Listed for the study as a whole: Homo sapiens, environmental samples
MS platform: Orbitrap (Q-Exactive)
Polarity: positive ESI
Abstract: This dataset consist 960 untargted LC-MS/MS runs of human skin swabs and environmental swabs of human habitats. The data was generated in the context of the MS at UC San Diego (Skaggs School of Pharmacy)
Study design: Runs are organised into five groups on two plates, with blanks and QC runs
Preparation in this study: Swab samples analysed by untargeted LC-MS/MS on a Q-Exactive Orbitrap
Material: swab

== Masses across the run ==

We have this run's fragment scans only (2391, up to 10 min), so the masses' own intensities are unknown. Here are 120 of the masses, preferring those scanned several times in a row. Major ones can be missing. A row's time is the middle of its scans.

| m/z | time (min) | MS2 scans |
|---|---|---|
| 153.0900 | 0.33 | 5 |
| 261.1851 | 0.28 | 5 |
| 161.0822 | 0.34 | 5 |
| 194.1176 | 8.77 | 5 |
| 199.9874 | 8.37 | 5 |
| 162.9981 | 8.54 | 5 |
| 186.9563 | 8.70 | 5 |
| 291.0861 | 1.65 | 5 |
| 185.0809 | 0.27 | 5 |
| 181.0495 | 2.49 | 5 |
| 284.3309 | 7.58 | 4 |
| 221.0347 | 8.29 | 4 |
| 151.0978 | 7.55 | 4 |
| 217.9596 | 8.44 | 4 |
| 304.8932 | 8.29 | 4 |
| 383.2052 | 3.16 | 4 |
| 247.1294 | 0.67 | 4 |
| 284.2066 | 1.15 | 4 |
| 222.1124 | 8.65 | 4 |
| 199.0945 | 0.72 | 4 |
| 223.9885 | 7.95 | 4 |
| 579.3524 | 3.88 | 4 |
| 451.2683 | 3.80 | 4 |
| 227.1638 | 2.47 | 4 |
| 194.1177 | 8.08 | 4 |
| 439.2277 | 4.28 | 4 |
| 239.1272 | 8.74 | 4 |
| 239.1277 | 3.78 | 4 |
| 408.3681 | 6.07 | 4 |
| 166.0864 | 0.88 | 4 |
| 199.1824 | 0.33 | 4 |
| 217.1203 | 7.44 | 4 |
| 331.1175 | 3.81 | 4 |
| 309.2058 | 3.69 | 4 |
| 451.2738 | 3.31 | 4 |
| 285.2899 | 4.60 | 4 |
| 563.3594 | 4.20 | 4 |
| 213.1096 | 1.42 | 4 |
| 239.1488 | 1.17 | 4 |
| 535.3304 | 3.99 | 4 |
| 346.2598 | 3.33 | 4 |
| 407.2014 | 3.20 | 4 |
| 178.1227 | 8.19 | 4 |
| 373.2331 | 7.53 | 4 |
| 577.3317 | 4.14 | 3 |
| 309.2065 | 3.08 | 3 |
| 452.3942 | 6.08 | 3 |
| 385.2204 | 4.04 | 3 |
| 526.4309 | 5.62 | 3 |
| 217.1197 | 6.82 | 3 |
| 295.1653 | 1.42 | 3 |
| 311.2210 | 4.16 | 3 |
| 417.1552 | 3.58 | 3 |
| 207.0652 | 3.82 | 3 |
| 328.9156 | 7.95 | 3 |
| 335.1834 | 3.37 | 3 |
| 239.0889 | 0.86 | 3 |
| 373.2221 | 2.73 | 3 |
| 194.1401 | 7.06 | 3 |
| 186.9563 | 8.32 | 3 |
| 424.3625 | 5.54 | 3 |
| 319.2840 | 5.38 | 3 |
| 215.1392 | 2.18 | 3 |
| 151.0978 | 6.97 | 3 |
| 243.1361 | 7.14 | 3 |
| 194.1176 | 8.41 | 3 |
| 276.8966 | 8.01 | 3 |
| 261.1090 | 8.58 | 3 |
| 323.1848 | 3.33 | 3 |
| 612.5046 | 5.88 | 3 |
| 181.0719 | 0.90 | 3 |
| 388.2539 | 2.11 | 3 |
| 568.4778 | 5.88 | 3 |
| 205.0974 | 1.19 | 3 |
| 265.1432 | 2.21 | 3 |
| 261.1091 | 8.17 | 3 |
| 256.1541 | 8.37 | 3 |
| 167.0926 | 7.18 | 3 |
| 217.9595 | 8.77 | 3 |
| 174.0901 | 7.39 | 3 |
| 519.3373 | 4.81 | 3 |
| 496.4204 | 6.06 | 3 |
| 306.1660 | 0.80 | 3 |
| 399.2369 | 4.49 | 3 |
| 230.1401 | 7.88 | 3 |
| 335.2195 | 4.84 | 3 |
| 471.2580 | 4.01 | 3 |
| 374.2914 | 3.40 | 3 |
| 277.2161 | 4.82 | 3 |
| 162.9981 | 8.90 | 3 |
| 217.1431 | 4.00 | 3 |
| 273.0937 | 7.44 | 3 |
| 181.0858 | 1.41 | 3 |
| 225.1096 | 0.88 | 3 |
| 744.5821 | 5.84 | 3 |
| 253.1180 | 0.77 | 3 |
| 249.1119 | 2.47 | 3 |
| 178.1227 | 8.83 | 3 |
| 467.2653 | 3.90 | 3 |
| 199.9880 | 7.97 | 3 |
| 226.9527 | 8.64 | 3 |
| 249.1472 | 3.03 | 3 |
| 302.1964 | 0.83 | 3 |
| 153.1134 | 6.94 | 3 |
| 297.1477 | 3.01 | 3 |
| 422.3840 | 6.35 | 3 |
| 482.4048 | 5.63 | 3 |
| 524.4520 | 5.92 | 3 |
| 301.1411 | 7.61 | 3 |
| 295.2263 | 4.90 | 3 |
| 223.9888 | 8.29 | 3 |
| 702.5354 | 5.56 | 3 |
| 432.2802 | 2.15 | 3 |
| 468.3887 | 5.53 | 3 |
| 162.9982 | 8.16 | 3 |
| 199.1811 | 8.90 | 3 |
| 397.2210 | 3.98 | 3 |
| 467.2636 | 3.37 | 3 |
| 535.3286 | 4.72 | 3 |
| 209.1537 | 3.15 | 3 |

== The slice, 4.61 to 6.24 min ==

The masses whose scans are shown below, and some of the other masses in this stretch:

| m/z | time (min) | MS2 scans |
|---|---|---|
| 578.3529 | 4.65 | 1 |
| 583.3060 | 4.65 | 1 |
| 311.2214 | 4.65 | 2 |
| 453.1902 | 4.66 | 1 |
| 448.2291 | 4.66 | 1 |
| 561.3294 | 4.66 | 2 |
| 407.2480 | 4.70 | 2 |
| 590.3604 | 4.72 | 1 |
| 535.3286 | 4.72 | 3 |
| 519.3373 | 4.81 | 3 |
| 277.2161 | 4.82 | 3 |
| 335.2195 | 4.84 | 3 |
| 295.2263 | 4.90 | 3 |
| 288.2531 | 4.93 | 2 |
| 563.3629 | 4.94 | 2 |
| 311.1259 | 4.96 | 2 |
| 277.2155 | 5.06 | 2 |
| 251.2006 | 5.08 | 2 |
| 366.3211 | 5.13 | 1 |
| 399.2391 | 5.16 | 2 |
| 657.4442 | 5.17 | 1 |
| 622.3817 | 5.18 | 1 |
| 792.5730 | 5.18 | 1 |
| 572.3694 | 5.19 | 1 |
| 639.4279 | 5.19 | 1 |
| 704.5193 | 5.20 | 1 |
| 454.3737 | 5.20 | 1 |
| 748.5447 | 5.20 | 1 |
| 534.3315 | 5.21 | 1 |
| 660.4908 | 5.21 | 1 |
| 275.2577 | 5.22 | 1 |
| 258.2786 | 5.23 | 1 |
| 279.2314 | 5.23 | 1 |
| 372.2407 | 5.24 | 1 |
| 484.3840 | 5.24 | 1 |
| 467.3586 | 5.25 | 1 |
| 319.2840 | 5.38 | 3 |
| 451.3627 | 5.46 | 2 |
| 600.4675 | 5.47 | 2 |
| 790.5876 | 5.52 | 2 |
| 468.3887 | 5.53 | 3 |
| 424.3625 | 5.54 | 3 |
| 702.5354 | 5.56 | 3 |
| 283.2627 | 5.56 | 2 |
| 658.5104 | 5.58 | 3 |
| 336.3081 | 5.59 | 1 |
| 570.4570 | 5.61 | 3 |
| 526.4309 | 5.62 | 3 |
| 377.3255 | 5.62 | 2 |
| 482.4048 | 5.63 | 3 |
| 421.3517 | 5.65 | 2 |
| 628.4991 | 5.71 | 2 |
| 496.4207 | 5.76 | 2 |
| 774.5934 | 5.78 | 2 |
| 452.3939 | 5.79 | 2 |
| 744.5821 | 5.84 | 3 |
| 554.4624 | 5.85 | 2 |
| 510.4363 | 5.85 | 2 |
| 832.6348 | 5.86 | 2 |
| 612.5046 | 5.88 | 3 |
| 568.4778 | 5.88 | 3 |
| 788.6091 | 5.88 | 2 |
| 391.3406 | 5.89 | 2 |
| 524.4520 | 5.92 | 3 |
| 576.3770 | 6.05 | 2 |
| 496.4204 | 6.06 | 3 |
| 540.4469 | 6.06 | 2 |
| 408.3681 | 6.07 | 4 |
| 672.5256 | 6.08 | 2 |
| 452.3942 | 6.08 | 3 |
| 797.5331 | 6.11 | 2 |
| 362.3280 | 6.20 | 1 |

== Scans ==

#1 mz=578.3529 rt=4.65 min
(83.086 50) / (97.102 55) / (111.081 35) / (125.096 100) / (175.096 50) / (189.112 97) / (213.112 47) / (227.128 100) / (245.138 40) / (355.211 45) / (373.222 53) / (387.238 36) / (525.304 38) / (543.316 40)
Tentative composition C28H52NO11+.
Peaks:
- 83.086 C6H11+
- 97.102 C7H13+
- 111.081 C7H11O+
- 125.096 C8H13O+
- 175.096 C8H15O4+
- 189.112 C9H17O4+
- 213.112 C11H17O4+
- 227.128 C12H19O4+
- 245.138 C12H21O5+
- 355.211 C19H31O6+
- 373.222 C19H33O7+
- 387.238 C20H35O7+
- 525.304 C28H45O9+ loss of 2 H2O + NH3
- 543.316 C28H47O10+ loss of H2O + NH3

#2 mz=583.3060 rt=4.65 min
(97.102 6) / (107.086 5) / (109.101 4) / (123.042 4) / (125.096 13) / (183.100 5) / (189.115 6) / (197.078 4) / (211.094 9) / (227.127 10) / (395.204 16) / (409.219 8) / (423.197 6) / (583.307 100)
Tentative composition C28H48NaO11+.
Peaks:
- 97.102 C7H13+
- 107.086 C8H11+
- 109.101 C8H13+
- 123.042 C5H8NaO2+
- 125.096 C8H13O+
- 183.100 C8H16NaO3+
- 197.078 C8H14NaO4+
- 211.094 C9H16NaO4+
- 227.127 C12H19O4+
- 395.204 C19H32NaO7+
- 409.219 C20H34NaO7+
- 583.307 precursor

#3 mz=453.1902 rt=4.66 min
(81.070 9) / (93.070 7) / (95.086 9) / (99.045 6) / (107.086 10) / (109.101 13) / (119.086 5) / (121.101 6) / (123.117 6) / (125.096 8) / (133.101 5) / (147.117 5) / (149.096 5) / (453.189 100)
Ranked ion formulas (unconfirmed): C26H29O7+ 0.86. Assuming C26H29O7+: assigned ions: 149.096 C10H13O+, 147.117 C11H15+, 133.101 C10H13+, 125.096 C8H13O+, 123.117 C9H15+, 121.101 C9H13+, 119.086 C9H11+, 109.101 C8H13+, 107.086 C8H11+, 99.045 C5H7O2+, 95.086 C7H11+, 93.070 C7H9+, 81.070 C6H9+. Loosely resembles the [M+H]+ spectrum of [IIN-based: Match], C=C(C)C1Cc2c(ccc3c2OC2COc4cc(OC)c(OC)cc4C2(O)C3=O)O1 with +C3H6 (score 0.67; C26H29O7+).

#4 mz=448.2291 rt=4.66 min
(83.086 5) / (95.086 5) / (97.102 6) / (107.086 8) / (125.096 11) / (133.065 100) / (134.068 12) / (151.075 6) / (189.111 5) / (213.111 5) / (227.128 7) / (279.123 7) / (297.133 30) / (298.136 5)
Small ions: 107.086 C8H11+, 97.102 C7H13+, 95.086 C7H11+, 83.086 C6H11+.

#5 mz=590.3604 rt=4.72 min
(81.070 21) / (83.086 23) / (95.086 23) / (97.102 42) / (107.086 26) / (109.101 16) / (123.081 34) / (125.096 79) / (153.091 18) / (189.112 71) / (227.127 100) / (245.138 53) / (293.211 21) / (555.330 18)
Small ions: 109.101 C8H13+, 107.086 C8H11+, 97.102 C7H13+, 95.086 C7H11+, 83.086 C6H11+, 81.070 C6H9+.

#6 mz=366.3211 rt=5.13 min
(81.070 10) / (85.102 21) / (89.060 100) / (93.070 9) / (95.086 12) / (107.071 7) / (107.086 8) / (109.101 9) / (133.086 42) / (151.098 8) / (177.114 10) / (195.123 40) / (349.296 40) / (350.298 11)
[M+NH4]+ of C19H40O5; a weak lead is 2-[2-[2-(2-undecoxyethoxy)ethoxy]ethoxy]ethanol, CCCCCCCCCCCOCCOCCOCCOCCO or something close to it. Likely class: Organooxygen compounds.
Candidates for C19H40O5 [M+NH4]+, with the chance of each:
- 2-[2-[2-(2-undecoxyethoxy)ethoxy]ethoxy]ethanol, CCCCCCCCCCCOCCOCCOCCOCCO (0.26)
- something else (0.74)
Peaks:
- 81.070 C6H9+
- 85.102 C6H13+
- 93.070 C7H9+
- 95.086 C7H11+
- 107.071 C4H11O3+
- 107.086 C8H11+
- 109.101 C8H13+
- 195.123 C8H19O5+
- 349.296 C19H41O5+ loss of NH3

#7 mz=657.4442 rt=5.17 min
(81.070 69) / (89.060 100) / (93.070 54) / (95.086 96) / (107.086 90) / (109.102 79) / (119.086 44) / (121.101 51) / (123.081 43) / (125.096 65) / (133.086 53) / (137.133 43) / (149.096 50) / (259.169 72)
[M+H]+ of C32H64O13; best candidate, uncertain: CCCCCCCCCC(=O)OCCOCCOCCOCCOCCOCCOCCOCCOCCOCCOCCO. A better scan would help confirm this.
Candidates for C32H64O13 [M+H]+, with the chance of each:
- CCCCCCCCCC(=O)OCCOCCOCCOCCOCCOCCOCCOCCOCCOCCOCCO (0.55)
- something else (0.45)
Peaks:
- 81.070 C6H9+
- 89.060 C4H9O2+
- 93.070 C7H9+
- 95.086 C7H11+
- 107.086 C8H11+
- 109.102 C8H13+
- 119.086 C9H11+
- 121.101 C9H13+
- 125.096 C8H13O+
- 133.086 C6H13O3+
- 137.133 C10H17+
- 149.096 C10H13O+
- 259.169 C17H23O2+

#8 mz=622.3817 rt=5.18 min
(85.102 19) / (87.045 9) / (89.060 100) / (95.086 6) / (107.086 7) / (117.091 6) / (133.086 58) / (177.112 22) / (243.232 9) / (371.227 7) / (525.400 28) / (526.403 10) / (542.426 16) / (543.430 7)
C27H60NO12S+; most likely C27H56O12S as [M+NH4]+. No structure assigned. Likely class: Organic sulfuric acids and derivatives.
Candidates for C27H56O12S [M+NH4]+, with the chance of each:
- CCCCCCCCCCCOCCOCCOCCOCCOCCOCCOCCOCCOS(=O)(=O)O (in silico) (0.16)
- something else (0.84)
Peaks:
- 85.102 C6H13+
- 87.045 C4H7O2+
- 89.060 C4H9O2+
- 95.086 C7H11+
- 107.086 C8H11+
- 117.091 C6H13O2+
- 133.086 C6H13O3+
- 177.112 C8H17O4+
- 243.232 C15H31O2+
- 371.227 C16H35O9+
- 525.400 C27H57O9+ loss of H3NO3S

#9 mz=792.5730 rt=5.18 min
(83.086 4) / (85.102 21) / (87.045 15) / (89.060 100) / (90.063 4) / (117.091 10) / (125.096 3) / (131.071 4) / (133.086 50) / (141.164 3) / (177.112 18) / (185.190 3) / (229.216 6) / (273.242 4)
Small ions: 117.091 C6H13O2+, 89.060 C4H9O2+, 87.045 C4H7O2+, 85.102 C6H13+.

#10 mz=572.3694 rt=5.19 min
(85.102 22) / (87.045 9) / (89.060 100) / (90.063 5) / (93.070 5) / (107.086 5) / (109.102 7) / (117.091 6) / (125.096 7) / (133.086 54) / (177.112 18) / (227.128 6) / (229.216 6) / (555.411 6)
Small ions: 117.091 C6H13O2+, 109.102 C8H13+, 89.060 C4H9O2+, 87.045 C4H7O2+, 85.102 C6H13+. Ranked ion formulas (unconfirmed): C30H55NO7P+ 0.41.

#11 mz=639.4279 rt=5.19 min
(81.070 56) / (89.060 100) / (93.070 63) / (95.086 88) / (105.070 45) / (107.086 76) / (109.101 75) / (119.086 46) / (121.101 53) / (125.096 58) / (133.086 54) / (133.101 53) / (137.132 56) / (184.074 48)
Small ions: 137.132 C10H17+, 133.101 C10H13+, 133.086 C6H13O3+, 125.096 C8H13O+, 121.101 C9H13+, 119.086 C9H11+, 109.101 C8H13+, 107.086 C8H11+, 105.070 C8H9+, 95.086 C7H11+, 93.070 C7H9+, 89.060 C4H9O2+, 81.070 C6H9+. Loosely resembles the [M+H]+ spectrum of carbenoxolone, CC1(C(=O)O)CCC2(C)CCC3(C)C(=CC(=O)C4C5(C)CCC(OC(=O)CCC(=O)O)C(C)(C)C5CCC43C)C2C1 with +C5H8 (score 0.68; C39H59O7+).

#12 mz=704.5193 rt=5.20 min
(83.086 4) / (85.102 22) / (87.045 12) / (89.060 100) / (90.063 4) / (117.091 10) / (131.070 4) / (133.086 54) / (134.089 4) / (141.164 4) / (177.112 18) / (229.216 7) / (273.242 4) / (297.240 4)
[M+NH4]+ of C34H70O13; a weak lead is CCCCCCCCCCOCCOCCOCCOCCOCCOCCOCCOCCOCCOCCOCCOCCO or something close to it. Likely class: Organooxygen compounds.
Peaks:
- 85.102 C6H13+
- 87.045 C4H7O2+
- 89.060 C4H9O2+
- 117.091 C6H13O2+
- 133.086 C6H13O3+
- 177.112 C8H17O4+
- 229.216 C14H29O2+
- 273.242 C16H33O3+

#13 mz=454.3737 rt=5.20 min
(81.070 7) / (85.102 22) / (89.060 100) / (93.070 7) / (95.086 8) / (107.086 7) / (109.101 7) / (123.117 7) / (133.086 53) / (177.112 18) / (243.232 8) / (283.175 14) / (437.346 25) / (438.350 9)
[M+NH4]+ of C23H48O7; a weak lead is CCCCCCCCCCCOCCOCCOCCOCCOCCOCCO or something close to it. Likely class: Organooxygen compounds.
Peaks:
- 81.070 C6H9+
- 85.102 C6H13+
- 89.060 C4H9O2+
- 93.070 C7H9+
- 95.086 C7H11+
- 107.086 C8H11+
- 109.101 C8H13+
- 123.117 C9H15+
- 133.086 C6H13O3+
- 177.112 C8H17O4+
- 243.232 C15H31O2+
- 283.175 C12H27O7+
- 437.346 C23H49O7+ loss of NH3

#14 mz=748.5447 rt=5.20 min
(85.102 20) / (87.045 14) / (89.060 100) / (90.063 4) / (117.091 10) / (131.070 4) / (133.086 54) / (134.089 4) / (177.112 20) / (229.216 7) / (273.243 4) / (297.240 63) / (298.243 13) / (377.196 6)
C36H78NO14+; most likely C36H74O14 as [M+NH4]+. No structure assigned. A better scan would help confirm this.
Candidates for C36H74O14 [M+NH4]+, with the chance of each:
- CCCCCCCCCCOCCOCCOCCOCCOCCOCCOCCOCCOCCOCCOCCOCCOCCO (0.24)
- something else (0.76)
Peaks:
- 85.102 C6H13+
- 87.045 C4H7O2+
- 89.060 C4H9O2+
- 117.091 C6H13O2+
- 133.086 C6H13O3+
- 177.112 C8H17O4+
- 229.216 C14H29O2+
- 273.243 C16H33O3+
- 377.196 C21H29O6+

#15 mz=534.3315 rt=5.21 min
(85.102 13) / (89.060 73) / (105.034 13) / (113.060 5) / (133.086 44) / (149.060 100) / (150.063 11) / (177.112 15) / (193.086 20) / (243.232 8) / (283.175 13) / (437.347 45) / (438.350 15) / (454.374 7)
C23H52NO10S+; most likely C23H48O10S as [M+NH4]+. No structure assigned. A better scan would help confirm this.
Candidates for C23H48O10S [M+NH4]+, with the chance of each:
- CCCCCCCCCCCOCCOCCOCCOCCOCCOCCOS(=O)(=O)O (in silico) (0.13)
- something else (0.87)
Peaks:
- 85.102 C6H13+
- 89.060 C4H9O2+
- 105.034 C7H5O+
- 113.060 C6H9O2+
- 133.086 C6H13O3+
- 149.060 C9H9O2+
- 177.112 C8H17O4+
- 193.086 C11H13O3+
- 243.232 C15H31O2+
- 283.175 C12H27O7+
- 437.347 C23H49O7+ loss of H3NO3S

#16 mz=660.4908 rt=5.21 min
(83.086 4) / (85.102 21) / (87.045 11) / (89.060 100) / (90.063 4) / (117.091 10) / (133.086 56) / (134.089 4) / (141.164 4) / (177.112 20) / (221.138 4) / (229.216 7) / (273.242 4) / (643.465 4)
[M+NH4]+ of C32H66O12; a weak lead is CCCCCCCCCCOCCOCCOCCOCCOCCOCCOCCOCCOCCOCCOCCO or something close to it. Likely class: Organooxygen compounds.
Peaks:
- 83.086 C6H11+
- 85.102 C6H13+
- 87.045 C4H7O2+
- 89.060 C4H9O2+
- 117.091 C6H13O2+
- 133.086 C6H13O3+
- 177.112 C8H17O4+
- 229.216 C14H29O2+
- 273.242 C16H33O3+

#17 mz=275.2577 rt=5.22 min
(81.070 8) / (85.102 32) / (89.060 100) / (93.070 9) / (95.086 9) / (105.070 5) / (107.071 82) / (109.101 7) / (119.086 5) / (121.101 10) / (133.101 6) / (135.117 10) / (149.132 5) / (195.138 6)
[M+H]+ of C16H34O3; probably 2-(2-dodecoxyethoxy)ethanol, CCCCCCCCCCCCOCCOCCO or a near isomer. Likely class: Organooxygen compounds.
Peaks:
- 81.070 C6H9+
- 85.102 C6H13+
- 93.070 C7H9+
- 95.086 C7H11+
- 107.071 C4H11O3+
- 109.101 C8H13+
- 121.101 C9H13+
- 135.117 C10H15+
- 149.132 C11H17+

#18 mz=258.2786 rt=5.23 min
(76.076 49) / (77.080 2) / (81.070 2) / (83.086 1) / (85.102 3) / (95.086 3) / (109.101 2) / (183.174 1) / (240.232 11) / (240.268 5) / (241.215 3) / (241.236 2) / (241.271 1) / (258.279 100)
C16H36NO+; most likely C16H35NO as [M+H]+. No structure assigned.
Candidates for C16H35NO [M+H]+, with the chance of each:
- CCCCCCCCCCCC(C)NCCCO (in silico) (0.12)
- CCCCCCCCCCCC(C)NCC(C)O (in silico) (0.06)
- something else (0.82)
Peaks:
- 76.076 C3H10NO+
- 85.102 C6H13+
- 95.086 C7H11+
- 109.101 C8H13+
- 240.268 C16H34N+ loss of H2O
- 258.279 precursor

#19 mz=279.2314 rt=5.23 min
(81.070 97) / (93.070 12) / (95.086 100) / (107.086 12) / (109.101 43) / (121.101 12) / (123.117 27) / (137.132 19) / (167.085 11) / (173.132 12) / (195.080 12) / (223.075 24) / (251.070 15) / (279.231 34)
Likely the lipid FA 18:3 (C18H30O2, [M+H]+).
Peaks:
- 81.070 C6H9+
- 93.070 C7H9+
- 95.086 C7H11+
- 107.086 C8H11+
- 109.101 C8H13+
- 121.101 C9H13+
- 123.117 C9H15+
- 137.132 C10H17+
- 279.231 precursor

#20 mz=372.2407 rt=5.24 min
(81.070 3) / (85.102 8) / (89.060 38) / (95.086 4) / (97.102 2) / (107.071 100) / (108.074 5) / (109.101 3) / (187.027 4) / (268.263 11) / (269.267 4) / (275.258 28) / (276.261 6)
[M+NH4]+ of C16H34O6S; probably 2-(2-dodecoxyethoxy)ethyl hydrogen sulfate, CCCCCCCCCCCCOCCOCCOS(=O)(=O)O or a near isomer. Likely class: Organic sulfuric acids and derivatives.
Peaks:
- 85.102 C6H13+
- 89.060 C4H9O2+
- 107.071 C4H11O3+
- 275.258 C16H35O3+ loss of H3NO3S

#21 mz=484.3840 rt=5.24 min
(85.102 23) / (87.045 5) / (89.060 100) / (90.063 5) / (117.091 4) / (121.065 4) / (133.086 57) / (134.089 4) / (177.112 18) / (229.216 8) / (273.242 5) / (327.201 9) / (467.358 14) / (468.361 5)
[M+NH4]+ of C24H50O8; a weak lead is CCCCCCCCCCOCCOCCOCCOCCOCCOCCOCCO or something close to it. Likely class: Organooxygen compounds.
Peaks:
- 85.102 C6H13+
- 87.045 C4H7O2+
- 89.060 C4H9O2+
- 117.091 C6H13O2+
- 121.065 C8H9O+
- 133.086 C6H13O3+
- 177.112 C8H17O4+
- 229.216 C14H29O2+
- 327.201 C14H31O8+
- 467.358 C24H51O8+ loss of NH3

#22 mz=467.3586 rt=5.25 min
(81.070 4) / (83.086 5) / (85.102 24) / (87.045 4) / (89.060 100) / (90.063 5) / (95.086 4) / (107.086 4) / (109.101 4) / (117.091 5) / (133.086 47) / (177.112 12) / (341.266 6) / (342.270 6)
Elutes with scan 21, and the two masses fit one molecule, C24H50O8, as [M+NH4]+ there and [M+H]+ here. The ion is then C24H51O8+.
Peaks:
- 81.070 C6H9+
- 83.086 C6H11+
- 85.102 C6H13+
- 89.060 C4H9O2+
- 95.086 C7H11+
- 107.086 C8H11+
- 109.101 C8H13+
- 117.091 C6H13O2+
- 133.086 C6H13O3+
- 177.112 C8H17O4+

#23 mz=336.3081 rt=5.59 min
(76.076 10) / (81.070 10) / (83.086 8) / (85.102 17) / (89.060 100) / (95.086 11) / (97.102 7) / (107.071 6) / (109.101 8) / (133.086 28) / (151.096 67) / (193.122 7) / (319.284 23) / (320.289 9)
Tentative composition C18H42NO4+.
Peaks:
- 81.070 C6H9+
- 83.086 C6H11+
- 85.102 C6H13+
- 95.086 C7H11+
- 97.102 C7H13+
- 107.071 C4H11O3+
- 109.101 C8H13+
- 151.096 C6H15O4+
- 319.284 C18H39O4+ loss of NH3

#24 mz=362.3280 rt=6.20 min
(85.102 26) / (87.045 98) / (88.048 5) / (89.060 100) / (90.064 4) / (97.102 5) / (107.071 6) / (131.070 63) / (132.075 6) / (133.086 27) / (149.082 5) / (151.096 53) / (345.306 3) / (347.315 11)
C20H44NO4+; most likely C20H40O4 as [M+NH4]+. No structure assigned.
Candidates for C20H40O4 [M+NH4]+, with the chance of each:
- CCCCCCCCCCCCCCOCCOCCOC(C)=O (in silico) (0.12)
- something else (0.88)
Peaks:
- 85.102 C6H13+
- 87.045 C4H7O2+
- 97.102 C7H13+
- 107.071 C4H11O3+
- 131.070 C6H11O3+
- 149.082 C6H13O4+
- 151.096 C6H15O4+

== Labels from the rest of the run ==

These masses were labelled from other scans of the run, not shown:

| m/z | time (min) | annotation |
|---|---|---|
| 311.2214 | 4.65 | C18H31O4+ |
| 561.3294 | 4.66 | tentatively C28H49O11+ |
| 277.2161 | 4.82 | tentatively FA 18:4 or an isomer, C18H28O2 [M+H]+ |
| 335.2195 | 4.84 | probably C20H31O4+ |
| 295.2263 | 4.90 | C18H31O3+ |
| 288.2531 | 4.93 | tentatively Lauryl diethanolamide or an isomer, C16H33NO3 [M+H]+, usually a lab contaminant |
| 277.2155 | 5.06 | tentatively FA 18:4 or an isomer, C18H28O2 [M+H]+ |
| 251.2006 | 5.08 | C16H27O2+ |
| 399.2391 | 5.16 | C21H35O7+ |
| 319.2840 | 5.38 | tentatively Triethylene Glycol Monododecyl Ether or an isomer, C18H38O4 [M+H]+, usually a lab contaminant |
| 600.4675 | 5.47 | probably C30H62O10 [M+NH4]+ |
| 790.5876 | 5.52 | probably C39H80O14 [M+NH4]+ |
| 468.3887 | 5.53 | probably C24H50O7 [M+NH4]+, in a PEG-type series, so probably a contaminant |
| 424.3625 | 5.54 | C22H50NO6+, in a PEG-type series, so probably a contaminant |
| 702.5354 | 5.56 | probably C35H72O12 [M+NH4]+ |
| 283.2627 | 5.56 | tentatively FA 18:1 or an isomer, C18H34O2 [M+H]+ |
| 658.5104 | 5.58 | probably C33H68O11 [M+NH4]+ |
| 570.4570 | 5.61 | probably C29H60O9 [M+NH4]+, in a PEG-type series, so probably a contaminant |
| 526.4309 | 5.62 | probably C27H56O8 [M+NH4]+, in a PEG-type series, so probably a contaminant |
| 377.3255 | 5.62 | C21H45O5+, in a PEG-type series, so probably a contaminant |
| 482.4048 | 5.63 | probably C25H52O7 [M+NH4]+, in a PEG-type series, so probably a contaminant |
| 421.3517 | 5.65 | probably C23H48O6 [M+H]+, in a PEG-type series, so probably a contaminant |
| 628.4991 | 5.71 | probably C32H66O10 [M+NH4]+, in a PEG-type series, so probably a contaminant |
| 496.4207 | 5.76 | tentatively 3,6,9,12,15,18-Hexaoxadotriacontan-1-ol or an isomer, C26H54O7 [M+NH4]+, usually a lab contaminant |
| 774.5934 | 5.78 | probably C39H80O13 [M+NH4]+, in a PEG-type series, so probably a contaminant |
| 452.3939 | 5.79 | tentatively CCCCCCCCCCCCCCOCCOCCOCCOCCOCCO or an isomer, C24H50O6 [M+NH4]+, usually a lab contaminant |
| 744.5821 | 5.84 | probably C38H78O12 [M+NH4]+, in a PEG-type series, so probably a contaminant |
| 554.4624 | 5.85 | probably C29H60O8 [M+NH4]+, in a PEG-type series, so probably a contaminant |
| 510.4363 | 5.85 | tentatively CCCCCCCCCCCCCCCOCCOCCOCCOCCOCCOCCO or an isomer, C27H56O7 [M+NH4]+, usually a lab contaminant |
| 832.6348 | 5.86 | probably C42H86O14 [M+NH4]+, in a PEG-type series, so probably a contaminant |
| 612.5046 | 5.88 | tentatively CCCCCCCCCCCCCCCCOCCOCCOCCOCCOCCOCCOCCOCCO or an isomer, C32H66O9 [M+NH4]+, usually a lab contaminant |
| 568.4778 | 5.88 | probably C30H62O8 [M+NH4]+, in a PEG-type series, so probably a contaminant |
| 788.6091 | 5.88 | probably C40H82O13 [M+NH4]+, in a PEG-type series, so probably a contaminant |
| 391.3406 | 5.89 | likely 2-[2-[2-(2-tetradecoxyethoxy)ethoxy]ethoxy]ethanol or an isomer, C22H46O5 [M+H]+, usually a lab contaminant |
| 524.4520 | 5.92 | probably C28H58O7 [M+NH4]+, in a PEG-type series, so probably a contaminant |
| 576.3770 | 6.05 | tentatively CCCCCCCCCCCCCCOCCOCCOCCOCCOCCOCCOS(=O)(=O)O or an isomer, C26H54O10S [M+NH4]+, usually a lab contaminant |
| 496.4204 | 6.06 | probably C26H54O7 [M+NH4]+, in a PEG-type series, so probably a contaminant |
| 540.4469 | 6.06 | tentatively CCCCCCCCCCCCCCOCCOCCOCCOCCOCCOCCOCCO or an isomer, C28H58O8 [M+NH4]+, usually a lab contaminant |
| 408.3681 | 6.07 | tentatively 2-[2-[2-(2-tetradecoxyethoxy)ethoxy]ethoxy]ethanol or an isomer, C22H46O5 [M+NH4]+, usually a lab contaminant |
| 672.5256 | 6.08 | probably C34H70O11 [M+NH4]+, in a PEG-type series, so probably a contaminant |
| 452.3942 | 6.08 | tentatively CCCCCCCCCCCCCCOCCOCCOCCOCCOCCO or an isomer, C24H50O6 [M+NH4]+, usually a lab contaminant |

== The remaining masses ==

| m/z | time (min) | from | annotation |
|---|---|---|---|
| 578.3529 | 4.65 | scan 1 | tentatively C28H52NO11+ |
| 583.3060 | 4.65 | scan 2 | tentatively C28H48NaO11+ |
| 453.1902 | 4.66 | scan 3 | not assigned |
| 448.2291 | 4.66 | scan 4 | not assigned |
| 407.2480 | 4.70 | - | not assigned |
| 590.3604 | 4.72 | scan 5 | not assigned |
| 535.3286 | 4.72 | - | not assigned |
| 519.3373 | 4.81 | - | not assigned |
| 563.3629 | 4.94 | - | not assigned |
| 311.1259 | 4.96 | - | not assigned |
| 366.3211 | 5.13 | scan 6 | tentatively 2-[2-[2-(2-undecoxyethoxy)ethoxy]ethoxy]ethanol or an isomer, C19H40O5 [M+NH4]+, usually a lab contaminant |
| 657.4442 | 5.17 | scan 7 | tentatively CCCCCCCCCC(=O)OCCOCCOCCOCCOCCOCCOCCOCCOCCOCCOCCO, C32H64O13 [M+H]+, usually a lab contaminant |
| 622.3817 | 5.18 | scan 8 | probably C27H56O12S [M+NH4]+ |
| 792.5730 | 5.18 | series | likely an ethoxylated polymer, one of a series with steps of C2H4O |
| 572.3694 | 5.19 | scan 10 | not assigned |
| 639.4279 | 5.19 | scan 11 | not assigned |
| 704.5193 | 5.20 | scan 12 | tentatively CCCCCCCCCCOCCOCCOCCOCCOCCOCCOCCOCCOCCOCCOCCOCCO or an isomer, C34H70O13 [M+NH4]+, usually a lab contaminant |
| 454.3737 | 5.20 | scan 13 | tentatively CCCCCCCCCCCOCCOCCOCCOCCOCCOCCO or an isomer, C23H48O7 [M+NH4]+, usually a lab contaminant |
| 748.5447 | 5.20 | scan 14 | probably C36H74O14 [M+NH4]+, in a PEG-type series, so probably a contaminant |
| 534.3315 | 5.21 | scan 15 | probably C23H48O10S [M+NH4]+ |
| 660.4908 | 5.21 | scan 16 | tentatively CCCCCCCCCCOCCOCCOCCOCCOCCOCCOCCOCCOCCOCCOCCO or an isomer, C32H66O12 [M+NH4]+, usually a lab contaminant |
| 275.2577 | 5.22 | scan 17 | likely 2-(2-dodecoxyethoxy)ethanol or an isomer, C16H34O3 [M+H]+, usually a lab contaminant |
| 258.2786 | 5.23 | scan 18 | probably C16H35NO [M+H]+ |
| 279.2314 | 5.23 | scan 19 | likely FA 18:3, C18H30O2 [M+H]+ |
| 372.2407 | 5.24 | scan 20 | likely 2-(2-dodecoxyethoxy)ethyl hydrogen sulfate or an isomer, C16H34O6S [M+NH4]+, usually a lab contaminant |
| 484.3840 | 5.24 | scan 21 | tentatively CCCCCCCCCCOCCOCCOCCOCCOCCOCCOCCO or an isomer, C24H50O8 [M+NH4]+, usually a lab contaminant |
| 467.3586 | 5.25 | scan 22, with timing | probably [M+H]+ of the molecule that gives 484.3840 (tentatively CCCCCCCCCCOCCOCCOCCOCCOCCOCCOCCO or an isomer), usually a lab contaminant |
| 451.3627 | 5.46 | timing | probably [M+H]+ of the molecule that gives 468.3887 (C24H50O7), in a PEG-type series, so probably a contaminant |
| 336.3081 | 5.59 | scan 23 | tentatively C18H42NO4+ |
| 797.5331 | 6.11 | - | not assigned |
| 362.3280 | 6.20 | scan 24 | probably C20H40O4 [M+NH4]+ |

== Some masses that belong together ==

- At 5.24 min, 2 masses probably come from one molecule, tentatively CCCCCCCCCCOCCOCCOCCOCCOCCOCCOCCO or an isomer (C24H50O8), usually a lab contaminant: 484.3840 [M+NH4]+ and 467.3586 [M+H]+.
- At 5.53 min, 2 masses probably come from one molecule, C24H50O7, in a PEG-type series, so probably a contaminant: 468.3887 [M+NH4]+ and 451.3627 [M+H]+.